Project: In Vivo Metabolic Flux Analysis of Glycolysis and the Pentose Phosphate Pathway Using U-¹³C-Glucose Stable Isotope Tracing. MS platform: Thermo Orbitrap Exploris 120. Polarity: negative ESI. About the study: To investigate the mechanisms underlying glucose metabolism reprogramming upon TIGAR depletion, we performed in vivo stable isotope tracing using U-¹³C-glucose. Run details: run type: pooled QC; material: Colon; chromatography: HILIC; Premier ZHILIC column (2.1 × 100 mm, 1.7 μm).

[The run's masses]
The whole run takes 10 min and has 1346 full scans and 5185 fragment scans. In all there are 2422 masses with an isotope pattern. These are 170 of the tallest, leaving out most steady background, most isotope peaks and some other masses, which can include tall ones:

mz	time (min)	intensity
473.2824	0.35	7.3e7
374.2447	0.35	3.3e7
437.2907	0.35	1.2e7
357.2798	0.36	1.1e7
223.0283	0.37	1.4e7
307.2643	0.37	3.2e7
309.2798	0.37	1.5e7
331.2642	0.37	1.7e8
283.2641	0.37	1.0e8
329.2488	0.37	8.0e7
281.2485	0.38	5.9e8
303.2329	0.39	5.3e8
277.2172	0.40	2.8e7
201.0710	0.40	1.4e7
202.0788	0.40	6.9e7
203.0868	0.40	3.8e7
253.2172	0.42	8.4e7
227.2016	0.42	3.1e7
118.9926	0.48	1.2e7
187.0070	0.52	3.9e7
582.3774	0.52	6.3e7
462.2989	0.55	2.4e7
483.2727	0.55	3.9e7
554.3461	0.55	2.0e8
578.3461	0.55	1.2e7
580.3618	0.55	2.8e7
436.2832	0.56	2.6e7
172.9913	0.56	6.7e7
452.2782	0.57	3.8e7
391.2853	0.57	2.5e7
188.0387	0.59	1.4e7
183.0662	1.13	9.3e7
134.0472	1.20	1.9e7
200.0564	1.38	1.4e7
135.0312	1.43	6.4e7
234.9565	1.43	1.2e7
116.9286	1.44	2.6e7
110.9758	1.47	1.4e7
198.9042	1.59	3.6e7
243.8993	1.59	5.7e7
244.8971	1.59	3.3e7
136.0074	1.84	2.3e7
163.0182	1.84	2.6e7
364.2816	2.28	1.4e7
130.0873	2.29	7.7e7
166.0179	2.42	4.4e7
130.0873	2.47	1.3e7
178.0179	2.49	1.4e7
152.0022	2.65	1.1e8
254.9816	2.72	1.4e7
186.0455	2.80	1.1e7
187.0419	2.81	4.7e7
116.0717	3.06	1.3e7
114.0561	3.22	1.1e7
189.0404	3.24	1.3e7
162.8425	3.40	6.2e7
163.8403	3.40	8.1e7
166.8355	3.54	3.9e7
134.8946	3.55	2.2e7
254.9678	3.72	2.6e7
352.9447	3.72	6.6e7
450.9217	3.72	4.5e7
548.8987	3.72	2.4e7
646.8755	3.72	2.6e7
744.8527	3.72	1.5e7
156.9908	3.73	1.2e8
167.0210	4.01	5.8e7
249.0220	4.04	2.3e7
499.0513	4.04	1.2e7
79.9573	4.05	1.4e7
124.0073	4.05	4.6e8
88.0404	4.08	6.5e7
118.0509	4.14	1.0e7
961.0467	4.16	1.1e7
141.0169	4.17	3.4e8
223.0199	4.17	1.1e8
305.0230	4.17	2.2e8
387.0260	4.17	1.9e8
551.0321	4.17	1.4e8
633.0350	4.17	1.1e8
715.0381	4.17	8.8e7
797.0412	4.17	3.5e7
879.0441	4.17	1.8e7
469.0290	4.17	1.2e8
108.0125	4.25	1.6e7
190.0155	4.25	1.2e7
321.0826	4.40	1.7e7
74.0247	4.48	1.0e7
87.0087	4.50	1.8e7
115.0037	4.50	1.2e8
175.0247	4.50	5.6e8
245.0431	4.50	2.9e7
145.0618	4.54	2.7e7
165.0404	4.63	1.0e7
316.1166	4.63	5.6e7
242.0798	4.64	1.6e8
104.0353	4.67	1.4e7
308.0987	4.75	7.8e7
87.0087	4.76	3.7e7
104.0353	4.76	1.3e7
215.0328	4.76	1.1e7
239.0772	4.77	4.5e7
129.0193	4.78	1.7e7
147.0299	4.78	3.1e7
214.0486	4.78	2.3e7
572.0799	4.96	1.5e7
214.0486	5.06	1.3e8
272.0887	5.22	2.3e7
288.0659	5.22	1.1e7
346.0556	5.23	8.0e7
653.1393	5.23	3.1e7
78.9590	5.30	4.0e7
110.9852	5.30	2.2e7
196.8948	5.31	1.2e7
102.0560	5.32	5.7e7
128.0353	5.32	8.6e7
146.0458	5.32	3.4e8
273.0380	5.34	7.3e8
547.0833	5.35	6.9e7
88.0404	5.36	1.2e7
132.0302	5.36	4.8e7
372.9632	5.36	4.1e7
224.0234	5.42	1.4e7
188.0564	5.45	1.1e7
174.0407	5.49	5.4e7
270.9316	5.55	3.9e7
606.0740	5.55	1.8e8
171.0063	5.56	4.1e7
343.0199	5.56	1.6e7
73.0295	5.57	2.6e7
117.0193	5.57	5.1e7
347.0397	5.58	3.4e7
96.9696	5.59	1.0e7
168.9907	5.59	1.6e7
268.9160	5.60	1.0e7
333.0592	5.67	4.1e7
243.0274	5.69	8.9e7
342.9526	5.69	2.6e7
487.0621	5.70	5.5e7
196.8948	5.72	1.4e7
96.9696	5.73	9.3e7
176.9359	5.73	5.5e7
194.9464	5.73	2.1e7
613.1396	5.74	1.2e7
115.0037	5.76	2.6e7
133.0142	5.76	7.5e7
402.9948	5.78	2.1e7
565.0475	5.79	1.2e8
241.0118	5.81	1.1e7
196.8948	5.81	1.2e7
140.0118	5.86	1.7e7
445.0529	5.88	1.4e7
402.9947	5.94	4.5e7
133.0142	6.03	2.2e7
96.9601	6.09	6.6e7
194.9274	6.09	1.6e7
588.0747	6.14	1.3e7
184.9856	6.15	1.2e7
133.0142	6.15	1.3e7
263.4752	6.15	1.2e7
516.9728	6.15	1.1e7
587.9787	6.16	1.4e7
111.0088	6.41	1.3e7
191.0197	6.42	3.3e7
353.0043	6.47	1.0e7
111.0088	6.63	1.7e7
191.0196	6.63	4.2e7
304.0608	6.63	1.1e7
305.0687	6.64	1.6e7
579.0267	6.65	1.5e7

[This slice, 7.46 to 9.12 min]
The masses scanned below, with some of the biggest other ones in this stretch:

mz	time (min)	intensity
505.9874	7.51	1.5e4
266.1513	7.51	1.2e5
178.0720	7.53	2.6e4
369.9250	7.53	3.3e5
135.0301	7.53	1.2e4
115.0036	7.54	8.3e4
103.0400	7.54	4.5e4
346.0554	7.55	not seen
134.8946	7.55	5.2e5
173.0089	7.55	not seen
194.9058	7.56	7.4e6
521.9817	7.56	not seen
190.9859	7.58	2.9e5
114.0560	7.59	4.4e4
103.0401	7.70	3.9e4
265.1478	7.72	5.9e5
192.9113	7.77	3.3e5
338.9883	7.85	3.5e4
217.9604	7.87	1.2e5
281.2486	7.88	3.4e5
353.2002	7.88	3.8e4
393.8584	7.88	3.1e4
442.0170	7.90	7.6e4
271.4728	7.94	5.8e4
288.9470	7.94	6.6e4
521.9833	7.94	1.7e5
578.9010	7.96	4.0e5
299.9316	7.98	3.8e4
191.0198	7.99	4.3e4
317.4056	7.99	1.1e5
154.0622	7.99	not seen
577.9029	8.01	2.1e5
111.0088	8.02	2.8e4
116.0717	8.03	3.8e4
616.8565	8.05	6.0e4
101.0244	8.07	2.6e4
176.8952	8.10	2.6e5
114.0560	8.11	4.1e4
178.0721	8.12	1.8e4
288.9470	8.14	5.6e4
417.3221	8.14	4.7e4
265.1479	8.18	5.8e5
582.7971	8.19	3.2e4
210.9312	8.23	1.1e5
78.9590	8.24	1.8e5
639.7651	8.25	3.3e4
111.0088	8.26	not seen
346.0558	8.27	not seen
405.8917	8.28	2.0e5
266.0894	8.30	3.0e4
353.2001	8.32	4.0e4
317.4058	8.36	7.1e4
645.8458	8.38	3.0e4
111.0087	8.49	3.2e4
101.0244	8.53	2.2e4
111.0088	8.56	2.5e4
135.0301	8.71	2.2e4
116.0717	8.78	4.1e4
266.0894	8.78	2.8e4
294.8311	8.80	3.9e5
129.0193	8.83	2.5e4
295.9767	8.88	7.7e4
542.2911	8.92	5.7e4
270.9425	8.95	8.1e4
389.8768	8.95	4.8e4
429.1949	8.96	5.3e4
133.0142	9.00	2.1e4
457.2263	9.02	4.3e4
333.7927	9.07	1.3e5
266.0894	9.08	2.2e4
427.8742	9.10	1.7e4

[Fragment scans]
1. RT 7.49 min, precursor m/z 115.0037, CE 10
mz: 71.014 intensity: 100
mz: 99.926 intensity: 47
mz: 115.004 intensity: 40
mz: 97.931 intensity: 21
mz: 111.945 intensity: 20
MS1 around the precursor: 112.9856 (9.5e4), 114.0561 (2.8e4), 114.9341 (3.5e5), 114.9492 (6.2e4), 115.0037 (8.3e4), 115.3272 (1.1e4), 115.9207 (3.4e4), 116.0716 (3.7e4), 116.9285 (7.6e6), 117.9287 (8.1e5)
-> C4H3O4-; most likely C4H4O4 as [M-H]-. No structure assigned.
Ranked candidates for C4H4O4 [M-H]-: 48% Fumaric acid, O=C(O)C=CC(=O)O; 6% 2-methyl-3-oxooxirane-2-carboxylic acid, CC1(C(=O)O)OC1=O; 5% 3-hydroxy-4-oxobut-2-enoic acid, O=CC(O)=CC(=O)O; 41% other
Peak assignments: 115.004 C4H3O4- precursor; 71.014 C3H3O2- (loss of CO2)

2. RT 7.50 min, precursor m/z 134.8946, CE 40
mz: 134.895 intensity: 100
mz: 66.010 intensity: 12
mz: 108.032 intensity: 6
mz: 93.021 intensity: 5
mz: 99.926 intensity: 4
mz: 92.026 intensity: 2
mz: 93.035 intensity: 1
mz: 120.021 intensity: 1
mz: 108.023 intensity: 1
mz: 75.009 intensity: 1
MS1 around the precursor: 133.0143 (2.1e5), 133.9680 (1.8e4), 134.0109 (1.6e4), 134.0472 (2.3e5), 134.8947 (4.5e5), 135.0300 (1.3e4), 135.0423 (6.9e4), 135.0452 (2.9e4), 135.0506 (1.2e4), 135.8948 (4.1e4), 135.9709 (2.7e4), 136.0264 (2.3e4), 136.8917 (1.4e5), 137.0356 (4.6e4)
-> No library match. Formula: undetermined.

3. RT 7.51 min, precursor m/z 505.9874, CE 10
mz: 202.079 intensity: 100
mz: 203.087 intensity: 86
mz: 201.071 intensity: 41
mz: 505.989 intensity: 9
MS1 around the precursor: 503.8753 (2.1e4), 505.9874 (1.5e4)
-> Reads as copper adduct ion (CuC13H18N3O12Cl-).

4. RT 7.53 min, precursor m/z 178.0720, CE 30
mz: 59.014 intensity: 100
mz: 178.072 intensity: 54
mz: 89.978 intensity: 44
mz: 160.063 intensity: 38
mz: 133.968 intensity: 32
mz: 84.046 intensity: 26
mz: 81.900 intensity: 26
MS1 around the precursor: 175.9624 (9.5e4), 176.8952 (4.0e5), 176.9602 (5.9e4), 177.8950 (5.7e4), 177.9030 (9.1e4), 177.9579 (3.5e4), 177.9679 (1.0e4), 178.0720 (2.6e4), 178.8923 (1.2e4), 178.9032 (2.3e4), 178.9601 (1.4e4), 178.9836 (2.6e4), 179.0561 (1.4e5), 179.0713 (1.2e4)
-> Ion formula C6H12NO5-; adduct and structure open. The spectrum may be mixed.

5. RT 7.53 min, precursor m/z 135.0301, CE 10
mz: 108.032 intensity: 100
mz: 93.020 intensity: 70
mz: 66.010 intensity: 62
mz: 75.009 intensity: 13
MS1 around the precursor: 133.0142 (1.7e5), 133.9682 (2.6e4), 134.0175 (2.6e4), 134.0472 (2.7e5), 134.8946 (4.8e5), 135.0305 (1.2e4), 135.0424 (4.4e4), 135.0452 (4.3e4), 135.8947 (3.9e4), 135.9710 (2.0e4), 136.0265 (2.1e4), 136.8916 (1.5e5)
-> Ion formula C4H7O5-; adduct and structure open. The spectrum may be mixed.

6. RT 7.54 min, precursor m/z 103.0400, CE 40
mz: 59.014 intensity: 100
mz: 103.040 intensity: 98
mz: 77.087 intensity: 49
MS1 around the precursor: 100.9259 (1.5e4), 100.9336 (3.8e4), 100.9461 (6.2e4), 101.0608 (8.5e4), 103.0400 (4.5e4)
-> Ion formula C4H7O3-; adduct and structure open. A better scan would help confirm this.
Peak assignments: 103.040 C4H7O3- precursor; 59.014 C2H3O2- (loss of C2H4O)

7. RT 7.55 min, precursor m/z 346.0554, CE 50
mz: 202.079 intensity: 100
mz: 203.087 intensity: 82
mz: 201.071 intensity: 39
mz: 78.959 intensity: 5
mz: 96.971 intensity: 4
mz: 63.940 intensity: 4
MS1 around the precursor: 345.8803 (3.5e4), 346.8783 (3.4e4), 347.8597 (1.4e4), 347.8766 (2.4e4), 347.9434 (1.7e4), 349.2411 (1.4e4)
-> Tentative composition C10H13N5O7P-. Much of the strong signal is not assigned to this ion.

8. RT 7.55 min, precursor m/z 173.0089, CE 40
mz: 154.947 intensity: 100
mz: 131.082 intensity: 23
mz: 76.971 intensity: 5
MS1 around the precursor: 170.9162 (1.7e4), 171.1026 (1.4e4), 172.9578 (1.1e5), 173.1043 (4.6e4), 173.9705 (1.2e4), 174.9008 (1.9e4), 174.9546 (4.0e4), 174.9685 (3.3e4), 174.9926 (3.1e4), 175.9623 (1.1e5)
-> Tentative composition C6H5O6-. Much of the strong signal is not assigned to this ion.

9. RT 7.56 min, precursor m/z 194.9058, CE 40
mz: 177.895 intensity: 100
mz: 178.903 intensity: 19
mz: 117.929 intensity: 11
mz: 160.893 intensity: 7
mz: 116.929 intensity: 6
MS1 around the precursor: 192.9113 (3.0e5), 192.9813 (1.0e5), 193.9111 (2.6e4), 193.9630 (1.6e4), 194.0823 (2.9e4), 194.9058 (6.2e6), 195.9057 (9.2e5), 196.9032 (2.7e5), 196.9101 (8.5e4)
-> Reads as inorganic or metal-containing ion.

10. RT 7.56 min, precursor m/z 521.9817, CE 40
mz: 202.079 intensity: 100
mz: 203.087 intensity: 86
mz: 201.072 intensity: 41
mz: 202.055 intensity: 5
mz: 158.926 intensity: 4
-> Ion formula C10H15N5O14P3-; adduct and structure open.

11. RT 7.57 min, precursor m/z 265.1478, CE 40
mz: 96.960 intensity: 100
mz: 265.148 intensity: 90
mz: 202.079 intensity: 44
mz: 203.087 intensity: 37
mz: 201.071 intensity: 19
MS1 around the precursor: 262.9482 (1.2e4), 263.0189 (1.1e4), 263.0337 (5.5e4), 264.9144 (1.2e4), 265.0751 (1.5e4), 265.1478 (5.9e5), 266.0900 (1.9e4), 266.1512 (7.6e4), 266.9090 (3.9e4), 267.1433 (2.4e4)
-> [M-H]- of C12H26O4S; probably Dodecyl sulfate, CCCCCCCCCCCCOS(=O)(=O)O or a near isomer.

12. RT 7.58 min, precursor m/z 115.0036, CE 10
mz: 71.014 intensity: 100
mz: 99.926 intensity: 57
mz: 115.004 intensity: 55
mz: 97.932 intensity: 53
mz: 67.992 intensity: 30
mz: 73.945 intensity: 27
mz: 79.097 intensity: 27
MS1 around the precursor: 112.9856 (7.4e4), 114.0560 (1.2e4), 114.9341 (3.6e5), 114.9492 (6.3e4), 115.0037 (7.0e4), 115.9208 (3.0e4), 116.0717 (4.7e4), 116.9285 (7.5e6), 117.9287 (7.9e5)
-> C4H3O4-; most likely C4H4O4 as [M-H]-. No structure assigned. The spectrum may be mixed.

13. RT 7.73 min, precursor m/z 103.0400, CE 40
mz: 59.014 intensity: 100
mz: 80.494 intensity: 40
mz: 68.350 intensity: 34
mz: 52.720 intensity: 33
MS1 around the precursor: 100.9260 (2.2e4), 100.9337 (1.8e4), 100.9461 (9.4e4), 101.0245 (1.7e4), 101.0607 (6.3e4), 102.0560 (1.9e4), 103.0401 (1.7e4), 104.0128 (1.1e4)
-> Ion formula C4H7O3-; adduct and structure open. A better scan would help confirm this. Much of the strong signal is not assigned to this ion.

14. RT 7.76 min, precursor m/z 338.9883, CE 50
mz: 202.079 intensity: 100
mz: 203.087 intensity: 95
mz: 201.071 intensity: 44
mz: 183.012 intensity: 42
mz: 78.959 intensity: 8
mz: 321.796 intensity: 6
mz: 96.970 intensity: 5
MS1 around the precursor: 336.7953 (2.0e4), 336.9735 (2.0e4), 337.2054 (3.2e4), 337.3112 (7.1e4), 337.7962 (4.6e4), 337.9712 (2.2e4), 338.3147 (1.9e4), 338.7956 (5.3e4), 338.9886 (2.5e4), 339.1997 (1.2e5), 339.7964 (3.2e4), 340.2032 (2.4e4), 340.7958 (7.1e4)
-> Tentative composition C6H13O12P2-. Much of the strong signal is not assigned to this ion. The spectrum may be mixed.

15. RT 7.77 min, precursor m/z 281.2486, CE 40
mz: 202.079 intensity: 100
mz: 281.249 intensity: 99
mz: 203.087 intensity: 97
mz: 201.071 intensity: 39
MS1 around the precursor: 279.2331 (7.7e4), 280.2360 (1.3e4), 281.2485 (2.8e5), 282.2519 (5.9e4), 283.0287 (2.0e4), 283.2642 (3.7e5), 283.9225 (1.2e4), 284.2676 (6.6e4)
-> Ion formula C18H33O2-; adduct and structure open. Much of the strong signal is not assigned to this ion.

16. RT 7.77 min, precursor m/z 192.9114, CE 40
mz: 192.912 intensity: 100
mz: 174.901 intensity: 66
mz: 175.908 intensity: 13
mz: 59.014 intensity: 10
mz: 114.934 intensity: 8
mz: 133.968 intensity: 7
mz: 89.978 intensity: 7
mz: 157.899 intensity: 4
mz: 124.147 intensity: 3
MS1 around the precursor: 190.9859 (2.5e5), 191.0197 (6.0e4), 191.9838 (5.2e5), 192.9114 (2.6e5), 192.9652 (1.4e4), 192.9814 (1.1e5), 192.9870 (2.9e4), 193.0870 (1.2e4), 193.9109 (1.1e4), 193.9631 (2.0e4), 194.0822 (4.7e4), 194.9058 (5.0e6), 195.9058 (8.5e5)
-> Reads as inorganic or metal-containing ion.

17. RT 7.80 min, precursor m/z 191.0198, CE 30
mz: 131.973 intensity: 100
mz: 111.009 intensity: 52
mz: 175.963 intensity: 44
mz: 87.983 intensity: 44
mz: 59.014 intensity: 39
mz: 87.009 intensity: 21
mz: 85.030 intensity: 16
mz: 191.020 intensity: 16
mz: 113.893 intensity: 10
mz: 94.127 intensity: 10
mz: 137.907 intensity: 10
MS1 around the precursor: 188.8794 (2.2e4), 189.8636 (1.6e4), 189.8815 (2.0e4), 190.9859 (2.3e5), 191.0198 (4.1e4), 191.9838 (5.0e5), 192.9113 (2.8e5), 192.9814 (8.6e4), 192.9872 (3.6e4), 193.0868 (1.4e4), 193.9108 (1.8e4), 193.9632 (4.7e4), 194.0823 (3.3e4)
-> Ion formula C6H7O7-; adduct and structure open. Much of the strong signal is not assigned to this ion. The spectrum may be mixed.

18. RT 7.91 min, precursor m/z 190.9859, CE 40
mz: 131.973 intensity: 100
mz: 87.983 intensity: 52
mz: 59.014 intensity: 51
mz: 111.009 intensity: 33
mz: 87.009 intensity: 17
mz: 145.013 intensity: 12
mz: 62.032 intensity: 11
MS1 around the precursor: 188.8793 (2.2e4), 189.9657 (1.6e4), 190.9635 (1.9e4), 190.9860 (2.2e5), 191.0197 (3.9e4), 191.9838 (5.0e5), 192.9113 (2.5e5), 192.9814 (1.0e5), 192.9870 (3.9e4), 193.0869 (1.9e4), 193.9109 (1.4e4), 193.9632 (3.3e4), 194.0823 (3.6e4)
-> Reads as inorganic or metal-containing ion. A better scan would help confirm this.

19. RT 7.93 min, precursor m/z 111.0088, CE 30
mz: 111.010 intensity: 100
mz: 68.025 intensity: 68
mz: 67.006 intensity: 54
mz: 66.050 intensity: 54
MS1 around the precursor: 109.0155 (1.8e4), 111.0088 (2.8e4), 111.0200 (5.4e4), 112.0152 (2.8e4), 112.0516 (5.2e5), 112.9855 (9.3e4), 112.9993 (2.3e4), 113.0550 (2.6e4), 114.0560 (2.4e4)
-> Tentative composition C5H3O3-. Possibly formed in the source. The spectrum may be mixed.

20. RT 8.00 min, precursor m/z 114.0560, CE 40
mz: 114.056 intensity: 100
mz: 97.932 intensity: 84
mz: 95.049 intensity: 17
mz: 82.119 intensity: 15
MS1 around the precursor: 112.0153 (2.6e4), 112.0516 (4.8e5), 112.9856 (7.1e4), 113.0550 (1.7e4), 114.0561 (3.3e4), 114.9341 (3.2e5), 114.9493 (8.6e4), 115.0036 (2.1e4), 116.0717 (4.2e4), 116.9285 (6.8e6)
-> Ion formula C5H8NO2-; adduct and structure open. Much of the strong signal is not assigned to this ion.

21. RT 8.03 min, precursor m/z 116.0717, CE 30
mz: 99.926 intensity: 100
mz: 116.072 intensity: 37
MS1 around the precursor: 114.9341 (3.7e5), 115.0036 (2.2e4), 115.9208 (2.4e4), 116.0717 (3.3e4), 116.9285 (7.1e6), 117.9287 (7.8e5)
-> Tentative composition C5H10NO2-. A better scan would help confirm this. Much of the strong signal is not assigned to this ion.

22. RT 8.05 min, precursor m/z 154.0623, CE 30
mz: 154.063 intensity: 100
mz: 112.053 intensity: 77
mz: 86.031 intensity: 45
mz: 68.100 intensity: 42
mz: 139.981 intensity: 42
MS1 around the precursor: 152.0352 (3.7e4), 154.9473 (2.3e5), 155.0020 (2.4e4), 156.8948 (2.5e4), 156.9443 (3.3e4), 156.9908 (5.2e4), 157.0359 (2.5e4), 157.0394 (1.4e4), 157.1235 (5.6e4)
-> Tentative composition C6H8N3O2-.

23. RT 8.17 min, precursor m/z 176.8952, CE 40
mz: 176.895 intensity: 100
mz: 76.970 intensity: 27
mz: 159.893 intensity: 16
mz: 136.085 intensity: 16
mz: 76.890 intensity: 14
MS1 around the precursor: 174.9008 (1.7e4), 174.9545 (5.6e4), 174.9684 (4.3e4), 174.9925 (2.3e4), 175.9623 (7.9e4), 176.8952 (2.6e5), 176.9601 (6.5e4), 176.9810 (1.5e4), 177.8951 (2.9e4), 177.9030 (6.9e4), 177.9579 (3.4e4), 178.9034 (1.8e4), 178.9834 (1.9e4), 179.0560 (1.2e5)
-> Reads as inorganic or metal-containing ion.

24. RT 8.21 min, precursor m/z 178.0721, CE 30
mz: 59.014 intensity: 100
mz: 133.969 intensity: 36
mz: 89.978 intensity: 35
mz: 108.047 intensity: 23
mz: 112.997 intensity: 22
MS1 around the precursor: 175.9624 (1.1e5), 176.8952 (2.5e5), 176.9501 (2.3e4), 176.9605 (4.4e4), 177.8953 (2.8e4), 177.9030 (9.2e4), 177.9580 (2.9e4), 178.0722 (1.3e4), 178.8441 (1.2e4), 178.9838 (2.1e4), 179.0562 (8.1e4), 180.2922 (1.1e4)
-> Ion formula C6H12NO5-; adduct and structure open. The spectrum may be mixed.

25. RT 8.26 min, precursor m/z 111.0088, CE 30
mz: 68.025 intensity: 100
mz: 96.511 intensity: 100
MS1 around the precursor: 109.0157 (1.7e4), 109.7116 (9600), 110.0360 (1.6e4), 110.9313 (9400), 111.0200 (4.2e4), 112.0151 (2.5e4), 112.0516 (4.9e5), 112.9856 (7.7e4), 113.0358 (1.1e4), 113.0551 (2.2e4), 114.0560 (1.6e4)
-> Ion formula C5H3O3-; adduct and structure open. A better scan would help confirm this.

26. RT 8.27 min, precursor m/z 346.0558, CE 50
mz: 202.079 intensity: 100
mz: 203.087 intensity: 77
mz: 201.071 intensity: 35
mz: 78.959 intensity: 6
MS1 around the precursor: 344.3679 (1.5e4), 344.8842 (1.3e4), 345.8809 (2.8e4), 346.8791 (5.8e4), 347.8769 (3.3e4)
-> Tentative composition C10H13N5O7P-. Much of the strong signal is not assigned to this ion.

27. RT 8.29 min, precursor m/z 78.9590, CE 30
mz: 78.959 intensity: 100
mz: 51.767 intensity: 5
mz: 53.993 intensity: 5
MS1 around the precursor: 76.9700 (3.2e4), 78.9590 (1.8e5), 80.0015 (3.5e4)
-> Ion formula O3P-; adduct and structure open. Possibly formed in the source.

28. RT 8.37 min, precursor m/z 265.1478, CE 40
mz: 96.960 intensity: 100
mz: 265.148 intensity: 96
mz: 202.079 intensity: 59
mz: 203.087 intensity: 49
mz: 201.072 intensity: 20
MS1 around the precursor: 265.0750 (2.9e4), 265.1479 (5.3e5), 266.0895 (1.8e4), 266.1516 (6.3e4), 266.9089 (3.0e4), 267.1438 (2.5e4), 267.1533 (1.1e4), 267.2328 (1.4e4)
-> [M-H]- of C12H26O4S; probably Dodecyl sulfate, CCCCCCCCCCCCOS(=O)(=O)O or a near isomer.

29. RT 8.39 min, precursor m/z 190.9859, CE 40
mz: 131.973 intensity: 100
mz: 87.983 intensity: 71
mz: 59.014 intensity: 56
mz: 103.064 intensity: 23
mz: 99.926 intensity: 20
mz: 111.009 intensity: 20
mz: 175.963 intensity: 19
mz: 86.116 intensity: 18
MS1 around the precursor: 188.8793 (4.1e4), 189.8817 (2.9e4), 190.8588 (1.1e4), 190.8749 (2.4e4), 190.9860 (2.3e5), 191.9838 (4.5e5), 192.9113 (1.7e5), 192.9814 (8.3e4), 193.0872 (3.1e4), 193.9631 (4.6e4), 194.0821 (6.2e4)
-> Reads as inorganic or metal-containing ion.

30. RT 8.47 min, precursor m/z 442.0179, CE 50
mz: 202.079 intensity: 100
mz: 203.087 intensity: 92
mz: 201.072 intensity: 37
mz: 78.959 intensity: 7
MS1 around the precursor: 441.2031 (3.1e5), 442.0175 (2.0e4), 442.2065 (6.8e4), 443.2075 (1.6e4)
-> Reads as copper adduct ion (CuC14H19O12-). The spectrum may be mixed.

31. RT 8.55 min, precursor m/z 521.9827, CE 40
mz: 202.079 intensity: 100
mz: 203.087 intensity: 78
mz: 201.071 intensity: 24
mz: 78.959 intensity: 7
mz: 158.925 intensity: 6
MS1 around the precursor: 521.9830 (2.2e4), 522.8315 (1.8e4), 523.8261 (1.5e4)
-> Ion formula C10H15N5O14P3-; adduct and structure open.

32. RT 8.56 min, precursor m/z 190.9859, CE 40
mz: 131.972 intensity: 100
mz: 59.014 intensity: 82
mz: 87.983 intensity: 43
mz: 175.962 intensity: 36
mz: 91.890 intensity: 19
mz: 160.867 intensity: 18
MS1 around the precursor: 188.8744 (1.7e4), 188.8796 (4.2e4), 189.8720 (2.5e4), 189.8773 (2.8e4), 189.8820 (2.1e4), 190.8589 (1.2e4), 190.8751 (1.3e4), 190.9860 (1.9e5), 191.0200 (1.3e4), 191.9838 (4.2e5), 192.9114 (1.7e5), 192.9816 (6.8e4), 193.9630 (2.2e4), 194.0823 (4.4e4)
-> Reads as inorganic or metal-containing ion.

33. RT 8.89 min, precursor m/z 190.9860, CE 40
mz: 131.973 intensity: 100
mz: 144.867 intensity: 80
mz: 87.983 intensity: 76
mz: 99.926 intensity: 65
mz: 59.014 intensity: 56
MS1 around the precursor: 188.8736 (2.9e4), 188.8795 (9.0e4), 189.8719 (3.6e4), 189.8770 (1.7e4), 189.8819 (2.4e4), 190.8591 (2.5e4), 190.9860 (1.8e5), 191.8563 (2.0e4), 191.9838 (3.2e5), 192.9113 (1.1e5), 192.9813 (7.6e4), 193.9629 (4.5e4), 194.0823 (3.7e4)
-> Reads as inorganic or metal-containing ion.

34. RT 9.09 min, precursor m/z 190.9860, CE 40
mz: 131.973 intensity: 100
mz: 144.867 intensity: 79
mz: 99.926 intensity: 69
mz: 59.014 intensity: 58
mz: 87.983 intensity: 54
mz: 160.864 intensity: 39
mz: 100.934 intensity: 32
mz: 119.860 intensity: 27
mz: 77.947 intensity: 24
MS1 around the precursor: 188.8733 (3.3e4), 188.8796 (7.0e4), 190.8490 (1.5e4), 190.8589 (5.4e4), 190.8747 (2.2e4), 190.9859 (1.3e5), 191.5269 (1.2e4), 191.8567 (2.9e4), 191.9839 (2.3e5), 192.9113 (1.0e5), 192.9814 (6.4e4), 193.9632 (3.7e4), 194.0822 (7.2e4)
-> Reads as inorganic or metal-containing ion.

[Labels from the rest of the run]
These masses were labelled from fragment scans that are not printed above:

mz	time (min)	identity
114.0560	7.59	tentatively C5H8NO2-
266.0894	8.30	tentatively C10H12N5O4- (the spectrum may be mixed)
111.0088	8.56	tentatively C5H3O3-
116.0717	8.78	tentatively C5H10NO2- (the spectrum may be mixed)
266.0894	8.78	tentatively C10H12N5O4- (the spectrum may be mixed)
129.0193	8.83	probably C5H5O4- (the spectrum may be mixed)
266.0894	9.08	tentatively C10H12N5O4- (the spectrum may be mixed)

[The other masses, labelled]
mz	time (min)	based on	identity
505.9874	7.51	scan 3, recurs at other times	probably a copper adduct ion (perhaps background, or a peak's tail)
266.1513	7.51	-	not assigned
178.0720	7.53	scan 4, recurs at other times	probably C6H12NO5- (the spectrum may be mixed) (perhaps background, or a peak's tail)
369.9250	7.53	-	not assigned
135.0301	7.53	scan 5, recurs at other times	probably C4H7O5- (the spectrum may be mixed) (perhaps background, or a peak's tail)
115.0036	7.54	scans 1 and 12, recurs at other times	probably C4H4O4 [M-H]- (perhaps background, or a peak's tail)
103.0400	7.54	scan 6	probably C4H7O3-
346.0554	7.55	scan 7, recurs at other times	tentatively C10H13N5O7P- (the spectrum may be mixed) (not in the survey scan, so doubtful) (perhaps background, or a peak's tail)
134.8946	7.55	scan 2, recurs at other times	not assigned (perhaps background, or a peak's tail)
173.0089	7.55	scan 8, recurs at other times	tentatively C6H5O6- (the spectrum may be mixed) (not in the survey scan, so doubtful) (perhaps background, or a peak's tail)
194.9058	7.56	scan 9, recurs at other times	probably an inorganic or metal-containing ion (perhaps background, or a peak's tail)
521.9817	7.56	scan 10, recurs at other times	probably C10H15N5O14P3- (not in the survey scan, so doubtful) (perhaps background, or a peak's tail)
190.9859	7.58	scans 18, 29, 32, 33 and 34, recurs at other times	probably an inorganic or metal-containing ion (perhaps background, or a peak's tail)
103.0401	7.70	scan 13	probably C4H7O3- (the spectrum may be mixed)
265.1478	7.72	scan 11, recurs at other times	likely Dodecyl sulfate or an isomer, C12H26O4S [M-H]-, usually a lab contaminant (perhaps background, or a peak's tail)
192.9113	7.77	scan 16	probably an inorganic or metal-containing ion
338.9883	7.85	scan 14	tentatively C6H13O12P2- (the spectrum may be mixed)
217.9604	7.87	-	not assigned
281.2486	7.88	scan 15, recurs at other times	probably C18H33O2- (the spectrum may be mixed) (perhaps background, or a peak's tail)
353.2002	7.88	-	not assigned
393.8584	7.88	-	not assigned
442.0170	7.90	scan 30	probably a copper adduct ion
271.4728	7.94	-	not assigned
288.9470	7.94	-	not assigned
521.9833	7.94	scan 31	probably C10H15N5O14P3-
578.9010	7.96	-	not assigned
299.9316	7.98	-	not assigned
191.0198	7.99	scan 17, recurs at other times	probably C6H7O7- (the spectrum may be mixed) (perhaps background, or a peak's tail)
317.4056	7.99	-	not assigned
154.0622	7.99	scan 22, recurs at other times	tentatively C6H8N3O2- (not in the survey scan, so doubtful) (perhaps background, or a peak's tail)
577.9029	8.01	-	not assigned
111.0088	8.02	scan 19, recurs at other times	tentatively C5H3O3- (the spectrum may be mixed) (perhaps background, or a peak's tail)
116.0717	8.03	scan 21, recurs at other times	tentatively C5H10NO2- (the spectrum may be mixed) (perhaps background, or a peak's tail)
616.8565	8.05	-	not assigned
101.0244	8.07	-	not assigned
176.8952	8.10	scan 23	probably an inorganic or metal-containing ion
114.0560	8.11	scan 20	probably C5H8NO2- (the spectrum may be mixed)
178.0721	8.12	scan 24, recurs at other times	probably C6H12NO5- (the spectrum may be mixed) (perhaps background, or a peak's tail)
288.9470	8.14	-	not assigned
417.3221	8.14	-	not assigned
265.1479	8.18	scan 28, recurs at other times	likely Dodecyl sulfate or an isomer, C12H26O4S [M-H]-, usually a lab contaminant (perhaps background, or a peak's tail)
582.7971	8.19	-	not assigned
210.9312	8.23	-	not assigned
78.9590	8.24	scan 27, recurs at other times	probably O3P- (perhaps background, or a peak's tail)
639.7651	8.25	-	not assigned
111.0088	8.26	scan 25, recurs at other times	probably C5H3O3- (not in the survey scan, so doubtful) (perhaps background, or a peak's tail)
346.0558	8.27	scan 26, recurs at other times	tentatively C10H13N5O7P- (the spectrum may be mixed) (not in the survey scan, so doubtful) (perhaps background, or a peak's tail)
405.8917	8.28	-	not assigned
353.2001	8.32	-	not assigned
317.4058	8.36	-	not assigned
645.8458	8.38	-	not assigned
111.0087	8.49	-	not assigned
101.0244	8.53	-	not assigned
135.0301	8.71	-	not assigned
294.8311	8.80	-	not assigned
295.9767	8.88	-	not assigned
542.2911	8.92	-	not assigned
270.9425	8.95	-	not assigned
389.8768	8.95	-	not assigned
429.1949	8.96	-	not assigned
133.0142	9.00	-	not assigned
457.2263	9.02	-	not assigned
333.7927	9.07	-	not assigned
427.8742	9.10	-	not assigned